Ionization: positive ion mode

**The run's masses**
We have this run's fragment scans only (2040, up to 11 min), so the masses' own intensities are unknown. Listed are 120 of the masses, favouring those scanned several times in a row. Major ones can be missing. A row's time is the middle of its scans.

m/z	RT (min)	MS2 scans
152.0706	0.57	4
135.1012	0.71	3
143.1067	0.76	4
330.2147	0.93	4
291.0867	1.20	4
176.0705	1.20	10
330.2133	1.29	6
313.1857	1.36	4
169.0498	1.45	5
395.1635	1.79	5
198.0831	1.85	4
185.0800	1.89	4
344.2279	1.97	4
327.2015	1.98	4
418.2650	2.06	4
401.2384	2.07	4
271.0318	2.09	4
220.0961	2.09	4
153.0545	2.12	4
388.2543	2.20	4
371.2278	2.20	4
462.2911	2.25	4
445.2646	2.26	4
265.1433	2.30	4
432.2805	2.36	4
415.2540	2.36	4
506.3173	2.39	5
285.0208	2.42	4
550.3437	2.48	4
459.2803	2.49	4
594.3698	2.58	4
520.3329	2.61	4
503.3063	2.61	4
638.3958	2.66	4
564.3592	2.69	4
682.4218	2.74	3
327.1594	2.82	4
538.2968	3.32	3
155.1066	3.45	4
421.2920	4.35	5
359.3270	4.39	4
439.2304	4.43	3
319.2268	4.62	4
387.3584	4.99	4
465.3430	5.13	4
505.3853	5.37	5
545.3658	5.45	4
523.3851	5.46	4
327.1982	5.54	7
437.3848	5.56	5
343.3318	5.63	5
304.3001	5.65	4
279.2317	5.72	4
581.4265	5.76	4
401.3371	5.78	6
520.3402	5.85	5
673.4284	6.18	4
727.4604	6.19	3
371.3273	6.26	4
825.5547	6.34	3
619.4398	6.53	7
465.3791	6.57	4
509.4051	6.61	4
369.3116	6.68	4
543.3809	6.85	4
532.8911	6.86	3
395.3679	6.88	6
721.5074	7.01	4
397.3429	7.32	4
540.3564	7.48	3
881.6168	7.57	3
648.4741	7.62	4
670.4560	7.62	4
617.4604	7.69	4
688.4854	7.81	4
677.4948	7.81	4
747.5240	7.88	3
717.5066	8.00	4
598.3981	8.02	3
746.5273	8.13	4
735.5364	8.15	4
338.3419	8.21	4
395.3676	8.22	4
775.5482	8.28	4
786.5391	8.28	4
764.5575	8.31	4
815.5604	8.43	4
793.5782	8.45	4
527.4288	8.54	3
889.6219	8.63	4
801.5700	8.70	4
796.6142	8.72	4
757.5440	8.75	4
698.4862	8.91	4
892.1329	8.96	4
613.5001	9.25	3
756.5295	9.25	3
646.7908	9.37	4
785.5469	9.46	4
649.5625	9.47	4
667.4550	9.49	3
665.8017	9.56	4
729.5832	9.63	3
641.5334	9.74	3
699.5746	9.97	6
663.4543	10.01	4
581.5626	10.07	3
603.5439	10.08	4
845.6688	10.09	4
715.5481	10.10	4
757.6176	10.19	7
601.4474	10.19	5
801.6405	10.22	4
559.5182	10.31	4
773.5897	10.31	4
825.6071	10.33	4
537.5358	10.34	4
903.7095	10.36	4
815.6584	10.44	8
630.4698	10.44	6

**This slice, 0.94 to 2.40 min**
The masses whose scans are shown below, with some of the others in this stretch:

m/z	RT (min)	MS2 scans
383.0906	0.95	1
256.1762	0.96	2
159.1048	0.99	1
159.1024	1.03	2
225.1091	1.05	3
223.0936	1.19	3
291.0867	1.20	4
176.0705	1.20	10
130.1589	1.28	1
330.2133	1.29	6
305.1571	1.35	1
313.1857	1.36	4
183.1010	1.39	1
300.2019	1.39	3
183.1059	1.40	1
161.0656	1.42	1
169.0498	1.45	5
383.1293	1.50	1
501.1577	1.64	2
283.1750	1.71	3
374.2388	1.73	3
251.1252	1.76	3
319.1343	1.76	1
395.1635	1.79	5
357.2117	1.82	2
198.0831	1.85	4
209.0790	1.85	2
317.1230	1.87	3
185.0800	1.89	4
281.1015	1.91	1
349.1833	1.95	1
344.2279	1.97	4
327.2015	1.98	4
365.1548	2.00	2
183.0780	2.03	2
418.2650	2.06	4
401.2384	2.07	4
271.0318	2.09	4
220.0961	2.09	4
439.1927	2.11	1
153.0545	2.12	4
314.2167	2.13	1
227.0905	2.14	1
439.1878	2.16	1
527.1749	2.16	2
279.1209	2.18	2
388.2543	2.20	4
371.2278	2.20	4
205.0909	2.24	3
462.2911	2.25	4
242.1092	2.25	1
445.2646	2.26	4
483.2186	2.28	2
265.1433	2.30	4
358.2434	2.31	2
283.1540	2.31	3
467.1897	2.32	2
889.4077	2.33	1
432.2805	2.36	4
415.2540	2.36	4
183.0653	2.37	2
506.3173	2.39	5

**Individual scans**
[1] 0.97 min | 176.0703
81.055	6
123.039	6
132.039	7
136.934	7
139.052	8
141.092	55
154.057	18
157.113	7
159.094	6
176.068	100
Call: Unknown.

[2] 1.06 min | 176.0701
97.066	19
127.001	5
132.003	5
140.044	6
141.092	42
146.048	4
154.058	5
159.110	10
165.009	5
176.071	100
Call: Best ion formula, uncertain: C10H10NO2+. A better scan would help confirm this.

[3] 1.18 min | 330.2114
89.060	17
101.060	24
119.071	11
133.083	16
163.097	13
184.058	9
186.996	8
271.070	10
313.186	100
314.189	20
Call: Losses from the precursor: NH3 to 313.186. Fragments with one fitting formula: 119.071 C5H11O3+, 101.060 C5H9O2+, 89.060 C4H9O2+.

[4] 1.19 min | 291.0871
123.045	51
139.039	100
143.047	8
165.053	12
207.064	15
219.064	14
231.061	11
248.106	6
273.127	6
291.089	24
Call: Composition C15H15O6+; not identified further. A better scan would help confirm this.
Peaks:
- 291.089 precursor
- 219.064 C12H11O4+ (C3H4O2 lost)
- 207.064 C11H11O4+ (C4H4O2 lost)
- 139.039 C7H7O3+
Candidates for C15H14O6 [M+H]+, with the chance of each:
- 0.31 epicatechin, Oc1cc(O)c2c(c1)OC(c1ccc(O)c(O)c1)C(O)C2
- 0.05 3`,4,4`,5,7-Pentahydroxyflavan, Oc1cc(O)c2c(c1)OC(c1ccc(O)c(O)c1)CC2O
- 0.03 2-(4-hydroxyphenyl)-2,4-dihydrochromene-3,3,5,7-tetrol, Oc1ccc(C2Oc3cc(O)cc(O)c3CC2(O)O)cc1
- 0.61 not listed

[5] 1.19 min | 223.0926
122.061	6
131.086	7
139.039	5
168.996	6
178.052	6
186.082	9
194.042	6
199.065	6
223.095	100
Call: Best ion formula, uncertain: C10H16NaO4+. A better scan would help confirm this.

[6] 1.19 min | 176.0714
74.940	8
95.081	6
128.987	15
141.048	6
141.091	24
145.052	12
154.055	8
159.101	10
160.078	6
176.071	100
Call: Best ion formula, uncertain: C10H10NO2+. A better scan would help confirm this.

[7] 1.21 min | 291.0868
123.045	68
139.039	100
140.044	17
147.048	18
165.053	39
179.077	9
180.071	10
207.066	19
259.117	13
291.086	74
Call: [M+H]+ of C15H14O6, probably epicatechin, Oc1cc(O)c2c(c1)OC(c1ccc(O)c(O)c1)C(O)C2.
Peaks:
- 291.086 precursor
- 207.066 C11H11O4+ (C4H4O2 lost)
- 139.039 C7H7O3+
- 123.045 C7H7O2+
Candidates for C15H14O6 [M+H]+, with the chance of each:
- 0.76 epicatechin, Oc1cc(O)c2c(c1)OC(c1ccc(O)c(O)c1)C(O)C2
- 0.03 Oc1cc(O)c(CC2OC2c2ccc(O)c(O)c2)c(O)c1
- 0.21 not listed

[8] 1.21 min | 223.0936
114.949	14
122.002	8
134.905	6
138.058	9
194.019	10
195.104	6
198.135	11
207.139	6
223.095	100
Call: Best ion formula, uncertain: C10H16NaO4+. A better scan would help confirm this.

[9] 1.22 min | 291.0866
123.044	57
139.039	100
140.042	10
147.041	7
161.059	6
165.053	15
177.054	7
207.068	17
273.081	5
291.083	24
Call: Tentatively epicatechin, Oc1cc(O)c2c(c1)OC(c1ccc(O)c(O)c1)C(O)C2 (C15H14O6, [M+H]+). A better scan would help confirm this.
Peaks:
- 291.083 precursor
- 177.054 C10H9O3+
- 161.059 C10H9O2+
- 139.039 C7H7O3+
- 123.044 C7H7O2+
Candidates for C15H14O6 [M+H]+, with the chance of each:
- 0.54 epicatechin, Oc1cc(O)c2c(c1)OC(c1ccc(O)c(O)c1)C(O)C2
- 0.05 O=C1C=CC(C2Oc3cc(O)cc(O)c3CC2O)CC1=O
- 0.05 2-(2,3-dihydroxyphenyl)-3,4-dihydro-2H-chromene-3,5,7-triol, Oc1cc(O)c2c(c1)OC(c1cccc(O)c1O)C(O)C2
- 0.36 not listed

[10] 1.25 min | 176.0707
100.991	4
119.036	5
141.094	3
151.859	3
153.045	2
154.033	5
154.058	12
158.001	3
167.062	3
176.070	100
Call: Ion C10H10NO2+, likely [M+H]+ of C10H9NO2; structure open.

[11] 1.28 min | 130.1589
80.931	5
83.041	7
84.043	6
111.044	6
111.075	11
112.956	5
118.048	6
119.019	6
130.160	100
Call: Best ion formula, uncertain: C8H20N+.

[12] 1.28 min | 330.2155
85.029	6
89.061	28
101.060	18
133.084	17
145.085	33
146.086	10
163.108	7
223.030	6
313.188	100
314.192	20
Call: Losses from the precursor: NH3 to 313.188. Fragments with one fitting formula: 101.060 C5H9O2+, 85.029 C4H5O2+.

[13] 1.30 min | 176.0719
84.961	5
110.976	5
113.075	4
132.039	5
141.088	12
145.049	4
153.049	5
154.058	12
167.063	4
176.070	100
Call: Best ion formula, uncertain: C10H10NO2+. A better scan would help confirm this.

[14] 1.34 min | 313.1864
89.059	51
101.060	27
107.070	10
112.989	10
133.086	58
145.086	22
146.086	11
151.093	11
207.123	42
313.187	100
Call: Fragments with one fitting formula: 107.070 C4H11O3+, 101.060 C5H9O2+, 89.059 C4H9O2+. Candidate ion formulas, none certain: C14H25N4O4+ 0.23; C13H29O8+ 0.23.

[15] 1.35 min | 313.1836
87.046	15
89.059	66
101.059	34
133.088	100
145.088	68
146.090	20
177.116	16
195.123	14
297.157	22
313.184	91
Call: Fragments with one fitting formula: 89.059 C4H9O2+.

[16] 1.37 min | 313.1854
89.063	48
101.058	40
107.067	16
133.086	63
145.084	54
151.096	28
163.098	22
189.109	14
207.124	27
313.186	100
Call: Composition C13H29O8+; not identified further. A better scan would help confirm this.

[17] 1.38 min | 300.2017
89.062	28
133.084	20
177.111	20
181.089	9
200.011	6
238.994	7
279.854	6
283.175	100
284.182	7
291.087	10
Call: Tentatively Hexaethylene glycol, OCCOCCOCCOCCOCCOCCO (C12H26O7, [M+NH4]+). A better scan would help confirm this.
Peaks:
- 283.175 C12H27O7+ (NH3 lost)
Candidates for C12H26O7 [M+NH4]+, with the chance of each:
- 0.52 Hexaethylene glycol, OCCOCCOCCOCCOCCOCCO
- 0.48 not listed

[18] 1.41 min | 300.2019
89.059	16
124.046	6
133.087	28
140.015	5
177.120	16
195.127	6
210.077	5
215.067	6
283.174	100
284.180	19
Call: Tentatively Hexaethylene glycol, OCCOCCOCCOCCOCCOCCO (C12H26O7, [M+NH4]+). A better scan would help confirm this.
Peaks:
- 283.174 C12H27O7+ (NH3 lost)
- 89.059 C4H9O2+
Candidates for C12H26O7 [M+NH4]+, with the chance of each:
- 0.52 Hexaethylene glycol, OCCOCCOCCOCCOCCOCCO
- 0.48 not listed

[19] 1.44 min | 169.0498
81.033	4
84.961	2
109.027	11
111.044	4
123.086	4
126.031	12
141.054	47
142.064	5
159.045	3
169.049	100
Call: Ion C8H9O4+, likely [M+H]+ of C8H8O4; structure open. A better scan would help confirm this.
Peaks:
- 169.049 precursor
- 141.054 C7H9O3+ (CO lost)
- 126.031 C6H6O3+•
- 111.044 C6H7O2+ (C2H2O2 lost)
- 81.033 C5H5O+ (C3H4O3 lost)
Candidates for C8H8O4 [M+H]+, with the chance of each:
- 0.19 2,6-Dimethoxyquinone, COC1=CC(=O)C=C(OC)C1=O
- 0.11 (2-hydroxy-4-methoxyphenyl) formate, COc1ccc(OC=O)c(O)c1
- 0.05 3,5-dihydroxy-4-methoxybenzaldehyde, COc1c(O)cc(C=O)cc1O
- 0.65 not listed

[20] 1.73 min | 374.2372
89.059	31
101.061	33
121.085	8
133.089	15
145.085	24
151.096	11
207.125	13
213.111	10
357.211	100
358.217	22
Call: Ion C15H36NO9+, likely [M+NH4]+ of C15H32O9; structure open. A better scan would help confirm this.
Peaks:
- 357.211 C15H33O9+ (NH3 lost)
- 151.096 C6H15O4+
- 89.059 C4H9O2+
Candidates for C15H32O9 [M+NH4]+, with the chance of each:
- 0.05 OCCOCCOCCOCCOCC(O)COCCOCCO (in silico)
- 0.04 1,3-bis[2-[2-(2-hydroxyethoxy)ethoxy]ethoxy]propan-2-ol, OCCOCCOCCOCC(O)COCCOCCOCCO
- 0.03 OCCOCCOCCOCCOCCOCC(O)COCCO (in silico)
- 0.88 not listed

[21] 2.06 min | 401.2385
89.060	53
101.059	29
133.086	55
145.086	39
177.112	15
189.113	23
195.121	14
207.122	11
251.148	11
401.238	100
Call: Ion C17H37O10+, likely [M+H]+ of C17H36O10; structure open.
Peaks:
- 401.238 precursor
- 251.148 C11H23O6+
- 207.122 C9H19O5+
- 189.113 C9H17O4+
- 145.086 C7H13O3+
- 101.059 C5H9O2+
- 89.060 C4H9O2+

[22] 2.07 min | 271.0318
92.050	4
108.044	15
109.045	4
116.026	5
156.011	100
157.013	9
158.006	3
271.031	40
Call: Putatively sulfamethizole (C9H10N4O2S2, [M+H]+): Cc1nnc(NS(=O)(=O)c2ccc(N)cc2)s1.
Peaks:
- 271.031 precursor
- 156.011 C6H6NO2S+
- 108.044 C6H6NO+
- 92.050 C6H6N+

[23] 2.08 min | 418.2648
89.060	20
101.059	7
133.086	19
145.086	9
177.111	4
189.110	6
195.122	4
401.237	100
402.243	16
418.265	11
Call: Comes out with scan 21, and together they fit one molecule, C17H36O10, as [M+H]+ there and [M+NH4]+ here. That would make the ion C17H40NO10+.
Peaks:
- 418.265 precursor
- 401.237 C17H37O10+ (NH3 lost)
- 195.122 C8H19O5+
- 145.086 C7H13O3+
- 101.059 C5H9O2+
- 89.060 C4H9O2+
Candidates for C17H36O10 [M+NH4]+, with the chance of each:
- 0.06 OCCOCCOCCOCCOCC(O)COCCOCCOCCO (in silico)
- 0.05 OCCOCCOCCOCCOCCOCC(O)COCCOCCO (in silico)
- 0.89 not listed

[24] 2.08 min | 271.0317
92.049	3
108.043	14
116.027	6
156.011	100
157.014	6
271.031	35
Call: Putatively sulfamethizole (C9H10N4O2S2, [M+H]+): Cc1nnc(NS(=O)(=O)c2ccc(N)cc2)s1.
Peaks:
- 271.031 precursor
- 156.011 C6H6NO2S+
- 116.027 C3H6N3S+
- 108.043 C4H4N4+•
- 92.049 C6H6N+

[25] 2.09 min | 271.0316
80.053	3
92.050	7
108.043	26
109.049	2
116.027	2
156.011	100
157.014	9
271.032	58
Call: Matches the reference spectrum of sulfamethizole. Formula C9H10N4O2S2, ion [M+H]+, structure Cc1nnc(NS(=O)(=O)c2ccc(N)cc2)s1. Belongs to Benzene and substituted derivatives.
Peaks:
- 271.032 precursor
- 156.011 C6H6NO2S+
- 108.043 C4H4N4+•
- 92.050 C6H6N+

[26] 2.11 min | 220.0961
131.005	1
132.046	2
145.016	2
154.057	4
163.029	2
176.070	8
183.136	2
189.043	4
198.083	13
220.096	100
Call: Best ion formula, uncertain: C12H14NO3+. A better scan would help confirm this.

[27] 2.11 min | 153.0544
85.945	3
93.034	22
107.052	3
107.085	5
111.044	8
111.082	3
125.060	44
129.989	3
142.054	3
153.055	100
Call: C8H8O3, seen as [M+H]+; assigned to Vanillin, COc1cc(C=O)ccc1O.
Peaks:
- 153.055 precursor
- 125.060 C7H9O2+ (CO lost)
- 111.044 C6H7O2+ (C2H2O lost)
- 93.034 C6H5O+ (C2H4O2 lost)
Candidates for C8H8O3 [M+H]+, with the chance of each:
- 0.94 Vanillin, COc1cc(C=O)ccc1O
- 0.06 not listed

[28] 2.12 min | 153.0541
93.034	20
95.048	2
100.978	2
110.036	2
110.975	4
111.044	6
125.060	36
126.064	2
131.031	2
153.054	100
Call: C8H8O3, seen as [M+H]+; assigned to Vanillin, COc1cc(C=O)ccc1O. Likely class: Phenols.
Peaks:
- 153.054 precursor
- 125.060 C7H9O2+ (CO lost)
- 111.044 C6H7O2+ (C2H2O lost)
- 95.048 C6H7O+ (C2H2O2 lost)
- 93.034 C6H5O+ (C2H4O2 lost)
Candidates for C8H8O3 [M+H]+, with the chance of each:
- 0.95 Vanillin, COc1cc(C=O)ccc1O
- 0.05 not listed

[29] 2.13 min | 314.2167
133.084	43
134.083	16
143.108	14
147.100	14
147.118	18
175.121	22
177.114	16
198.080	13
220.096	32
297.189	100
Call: Composition C13H32NO7+; not identified further. A better scan would help confirm this. Some main peaks are unassigned, so the spectrum may be mixed.

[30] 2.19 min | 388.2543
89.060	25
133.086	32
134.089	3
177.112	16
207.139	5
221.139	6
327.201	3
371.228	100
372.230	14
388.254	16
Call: C16H34O9, seen as [M+NH4]+; assigned to Octaethylene glycol, OCCOCCOCCOCCOCCOCCOCCOCCO. Likely class: Organooxygen compounds.
Peaks:
- 388.254 precursor
- 371.228 C16H35O9+ (NH3 lost)
- 207.139 C13H19O2+
- 89.060 C4H9O2+
Candidates for C16H34O9 [M+NH4]+, with the chance of each:
- 0.90 Octaethylene glycol, OCCOCCOCCOCCOCCOCCOCCOCCO
- 0.10 not listed

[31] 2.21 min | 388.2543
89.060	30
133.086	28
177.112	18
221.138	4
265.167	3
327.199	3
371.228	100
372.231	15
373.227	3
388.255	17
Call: C16H34O9, seen as [M+NH4]+; assigned to Octaethylene glycol, OCCOCCOCCOCCOCCOCCOCCOCCO. Likely class: Organooxygen compounds.
Peaks:
- 388.255 precursor
- 371.228 C16H35O9+ (NH3 lost)
- 89.060 C4H9O2+
Candidates for C16H34O9 [M+NH4]+, with the chance of each:
- 0.91 Octaethylene glycol, OCCOCCOCCOCCOCCOCCOCCOCCO
- 0.09 not listed

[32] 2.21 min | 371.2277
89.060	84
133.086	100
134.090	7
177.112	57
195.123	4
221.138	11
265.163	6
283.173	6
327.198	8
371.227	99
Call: Appears at about the same time as scan 30, and together they fit one molecule, C16H34O9, as [M+NH4]+ there and [M+H]+ here. So this ion is probably C16H35O9+.
Peaks:
- 371.227 precursor
- 283.173 C12H27O7+ (C4H8O2 lost)
- 265.163 C12H25O6+
- 221.138 C10H21O5+
- 89.060 C4H9O2+

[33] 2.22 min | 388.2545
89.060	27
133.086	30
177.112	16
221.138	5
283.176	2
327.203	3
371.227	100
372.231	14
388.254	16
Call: C16H34O9, seen as [M+NH4]+; assigned to Octaethylene glycol, OCCOCCOCCOCCOCCOCCOCCOCCO. Likely class: Organooxygen compounds.
Peaks:
- 388.254 precursor
- 371.227 C16H35O9+ (NH3 lost)
- 89.060 C4H9O2+
Candidates for C16H34O9 [M+NH4]+, with the chance of each:
- 0.91 Octaethylene glycol, OCCOCCOCCOCCOCCOCCOCCOCCO
- 0.09 not listed

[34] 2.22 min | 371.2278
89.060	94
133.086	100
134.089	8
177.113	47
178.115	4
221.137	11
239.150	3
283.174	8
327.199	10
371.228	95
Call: Comes out with scan 30, and together they fit one molecule, C16H34O9, as [M+NH4]+ there and [M+H]+ here. The ion is then C16H35O9+.
Peaks:
- 371.228 precursor
- 283.174 C12H27O7+ (C4H8O2 lost)
- 221.137 C10H21O5+
- 89.060 C4H9O2+

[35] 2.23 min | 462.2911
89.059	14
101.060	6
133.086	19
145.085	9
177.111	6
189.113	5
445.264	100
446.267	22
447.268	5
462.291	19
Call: Ion C19H44NO11+, likely [M+NH4]+ of C19H40O11; structure open.
Peaks:
- 462.291 precursor
- 445.264 C19H41O11+ (NH3 lost)
- 189.113 C9H17O4+
- 145.085 C7H13O3+
- 101.060 C5H9O2+
- 89.059 C4H9O2+
Candidates for C19H40O11 [M+NH4]+, with the chance of each:
- 0.06 OCCOCCOCCOCCOCCOCC(O)COCCOCCOCCO (in silico)
- 0.04 OCCOCCOCCOCCOCC(O)COCCOCCOCCOCCO (in silico)
- 0.90 not listed

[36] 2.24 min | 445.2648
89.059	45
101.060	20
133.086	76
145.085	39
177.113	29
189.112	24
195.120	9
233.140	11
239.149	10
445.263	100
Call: Elutes with scan 35, and together they fit one molecule, C19H40O11, as [M+NH4]+ there and [M+H]+ here. That would make the ion C19H41O11+.
Peaks:
- 445.263 precursor
- 239.149 C10H23O6+
- 189.112 C9H17O4+
- 101.060 C5H9O2+
- 89.059 C4H9O2+

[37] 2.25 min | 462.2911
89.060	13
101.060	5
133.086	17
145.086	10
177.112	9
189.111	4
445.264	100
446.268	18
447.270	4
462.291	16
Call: Ion C19H44NO11+, likely [M+NH4]+ of C19H40O11; structure open. Likely class: Glycerolipids.
Peaks:
- 462.291 precursor
- 445.264 C19H41O11+ (NH3 lost)
- 145.086 C7H13O3+
- 101.060 C5H9O2+
- 89.060 C4H9O2+
Candidates for C19H40O11 [M+NH4]+, with the chance of each:
- 0.06 OCCOCCOCCOCCOCCOCC(O)COCCOCCOCCO (in silico)
- 0.04 OCCOCCOCCOCCOCC(O)COCCOCCOCCOCCO (in silico)
- 0.90 not listed

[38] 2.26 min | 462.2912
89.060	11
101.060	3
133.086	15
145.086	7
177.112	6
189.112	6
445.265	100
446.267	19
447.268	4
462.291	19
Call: Ion C19H44NO11+, likely [M+NH4]+ of C19H40O11; structure open. Likely class: Glycerolipids.
Peaks:
- 462.291 precursor
- 445.265 C19H41O11+ (NH3 lost)
- 189.112 C9H17O4+
- 145.086 C7H13O3+
- 89.060 C4H9O2+
Candidates for C19H40O11 [M+NH4]+, with the chance of each:
- 0.06 OCCOCCOCCOCCOCCOCC(O)COCCOCCOCCO (in silico)
- 0.04 OCCOCCOCCOCCOCC(O)COCCOCCOCCOCCO (in silico)
- 0.90 not listed

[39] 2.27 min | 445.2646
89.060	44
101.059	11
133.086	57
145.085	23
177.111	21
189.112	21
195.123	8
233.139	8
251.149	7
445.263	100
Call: Comes out with scan 35, and the two masses fit one molecule, C19H40O11, as [M+NH4]+ there and [M+H]+ here. So this ion is probably C19H41O11+.
Peaks:
- 445.263 precursor
- 251.149 C11H23O6+
- 195.123 C8H19O5+
- 89.060 C4H9O2+

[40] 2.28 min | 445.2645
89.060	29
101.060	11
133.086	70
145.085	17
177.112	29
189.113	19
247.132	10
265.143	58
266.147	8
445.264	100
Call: Appears at about the same time as scan 35, and together they fit one molecule, C19H40O11, as [M+NH4]+ there and [M+H]+ here. So this ion is probably C19H41O11+.
Peaks:
- 445.264 precursor
- 189.113 C9H17O4+
- 145.085 C7H13O3+
- 101.060 C5H9O2+
- 89.060 C4H9O2+

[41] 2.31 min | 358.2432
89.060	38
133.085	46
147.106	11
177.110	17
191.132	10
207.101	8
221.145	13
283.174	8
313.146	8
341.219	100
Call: Composition C15H36NO8+; not identified further. A better scan would help confirm this.

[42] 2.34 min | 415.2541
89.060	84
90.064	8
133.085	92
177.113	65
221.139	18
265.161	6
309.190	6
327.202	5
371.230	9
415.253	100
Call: C18H38O10, seen as [M+H]+. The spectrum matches Nonaethylene glycol, OCCOCCOCCOCCOCCOCCOCCOCCOCCO (MSI level 2). Belongs to Organooxygen compounds.
Peaks:
- 415.253 precursor
- 327.202 C14H31O8+ (C4H8O2 lost)
- 309.190 C14H29O7+
- 221.139 C10H21O5+
- 89.060 C4H9O2+

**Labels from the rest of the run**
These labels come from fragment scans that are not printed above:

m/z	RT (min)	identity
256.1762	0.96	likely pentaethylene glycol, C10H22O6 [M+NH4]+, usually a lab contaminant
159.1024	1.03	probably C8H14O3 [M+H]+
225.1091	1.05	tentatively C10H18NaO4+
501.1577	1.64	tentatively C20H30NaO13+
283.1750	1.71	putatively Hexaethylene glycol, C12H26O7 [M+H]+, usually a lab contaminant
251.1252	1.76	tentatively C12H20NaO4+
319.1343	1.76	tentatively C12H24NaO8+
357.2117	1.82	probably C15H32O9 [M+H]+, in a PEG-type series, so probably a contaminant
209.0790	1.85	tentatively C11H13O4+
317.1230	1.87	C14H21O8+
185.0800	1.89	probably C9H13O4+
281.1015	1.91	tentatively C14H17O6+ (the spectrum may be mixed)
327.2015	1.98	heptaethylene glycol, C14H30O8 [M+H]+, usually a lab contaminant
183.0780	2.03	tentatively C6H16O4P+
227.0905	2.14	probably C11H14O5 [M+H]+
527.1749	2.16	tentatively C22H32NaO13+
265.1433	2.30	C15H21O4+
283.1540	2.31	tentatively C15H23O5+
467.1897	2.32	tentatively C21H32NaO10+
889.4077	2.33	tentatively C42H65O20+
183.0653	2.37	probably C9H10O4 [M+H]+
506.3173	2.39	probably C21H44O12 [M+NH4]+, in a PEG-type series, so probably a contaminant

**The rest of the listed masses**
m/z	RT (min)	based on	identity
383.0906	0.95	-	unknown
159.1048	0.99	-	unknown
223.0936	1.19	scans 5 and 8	tentatively C10H16NaO4+
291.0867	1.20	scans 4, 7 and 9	likely epicatechin, C15H14O6 [M+H]+
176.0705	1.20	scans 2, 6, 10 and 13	probably C10H9NO2 [M+H]+
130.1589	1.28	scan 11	tentatively C8H20N+
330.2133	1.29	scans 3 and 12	unknown
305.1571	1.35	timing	probably [M+Na]+ of the molecule that gives 300.2019 (tentatively Hexaethylene glycol), usually a lab contaminant
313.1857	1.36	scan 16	probably C13H29O8+
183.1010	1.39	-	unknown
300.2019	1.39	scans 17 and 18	tentatively Hexaethylene glycol, C12H26O7 [M+NH4]+, usually a lab contaminant
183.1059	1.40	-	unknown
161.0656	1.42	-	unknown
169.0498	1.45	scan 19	probably C8H8O4 [M+H]+
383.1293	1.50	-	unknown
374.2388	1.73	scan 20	probably C15H32O9 [M+NH4]+, in a PEG-type series, so probably a contaminant
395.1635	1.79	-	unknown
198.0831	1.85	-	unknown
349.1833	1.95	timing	probably [M+Na]+ of the molecule that gives 327.2015 (heptaethylene glycol), usually a lab contaminant
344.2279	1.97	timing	probably [M+NH4]+ of the molecule that gives 327.2015 (heptaethylene glycol), usually a lab contaminant
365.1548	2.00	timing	probably [M+K]+ of the molecule that gives 327.2015 (heptaethylene glycol), usually a lab contaminant
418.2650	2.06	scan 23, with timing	probably [M+NH4]+ of the molecule that gives 401.2384 (C17H36O10), in a PEG-type series, so probably a contaminant
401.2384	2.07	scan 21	probably C17H36O10 [M+H]+, in a PEG-type series, so probably a contaminant
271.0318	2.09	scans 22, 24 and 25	putatively sulfamethizole, C9H10N4O2S2 [M+H]+, often an added standard
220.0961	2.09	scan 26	tentatively C12H14NO3+
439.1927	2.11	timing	probably [M+K]+ of the molecule that gives 401.2384 (C17H36O10), in a PEG-type series, so probably a contaminant
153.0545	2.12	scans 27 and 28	Vanillin, C8H8O3 [M+H]+
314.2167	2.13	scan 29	probably C13H32NO7+ (the spectrum may be mixed)
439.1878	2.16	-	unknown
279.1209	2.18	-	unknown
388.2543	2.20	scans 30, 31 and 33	Octaethylene glycol, C16H34O9 [M+NH4]+, usually a lab contaminant
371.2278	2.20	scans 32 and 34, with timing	probably [M+H]+ of the molecule that gives 388.2543 (Octaethylene glycol), usually a lab contaminant
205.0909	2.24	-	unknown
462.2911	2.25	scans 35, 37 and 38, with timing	probably [M+NH4]+ of the molecule that gives 445.2646 (C19H40O11), in a PEG-type series, so probably a contaminant
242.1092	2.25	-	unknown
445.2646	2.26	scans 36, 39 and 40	probably C19H40O11 [M+H]+, in a PEG-type series, so probably a contaminant
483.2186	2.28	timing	probably [M+K]+ of the molecule that gives 445.2646 (C19H40O11), in a PEG-type series, so probably a contaminant
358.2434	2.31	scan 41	probably C15H36NO8+
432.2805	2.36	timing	probably [M+NH4]+ of the molecule that gives 415.2540 (putatively Nonaethylene glycol), usually a lab contaminant
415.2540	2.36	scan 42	putatively Nonaethylene glycol, C18H38O10 [M+H]+, usually a lab contaminant

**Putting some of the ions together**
- At 1.39 min, 2 masses probably come from one molecule, tentatively Hexaethylene glycol (C12H26O7), usually a lab contaminant: 300.2019 [M+NH4]+ and 305.1571 [M+Na]+.
- At 1.98 min, 4 masses probably come from one molecule, heptaethylene glycol (C14H30O8), usually a lab contaminant: 327.2015 [M+H]+, 349.1833 [M+Na]+, 344.2279 [M+NH4]+ and 365.1548 [M+K]+.
- At 2.07 min, 3 masses probably come from one molecule, C17H36O10, in a PEG-type series, so probably a contaminant: 401.2384 [M+H]+, 418.2650 [M+NH4]+ and 439.1927 [M+K]+.
- At 2.20 min, 2 masses probably come from one molecule, Octaethylene glycol (C16H34O9), usually a lab contaminant: 388.2543 [M+NH4]+ and 371.2278 [M+H]+.
- At 2.26 min, 3 masses probably come from one molecule, C19H40O11, in a PEG-type series, so probably a contaminant: 445.2646 [M+H]+, 462.2911 [M+NH4]+ and 483.2186 [M+K]+.
- At 2.36 min, 2 masses probably come from one molecule, putatively Nonaethylene glycol (C18H38O10), usually a lab contaminant: 415.2540 [M+H]+ and 432.2805 [M+NH4]+.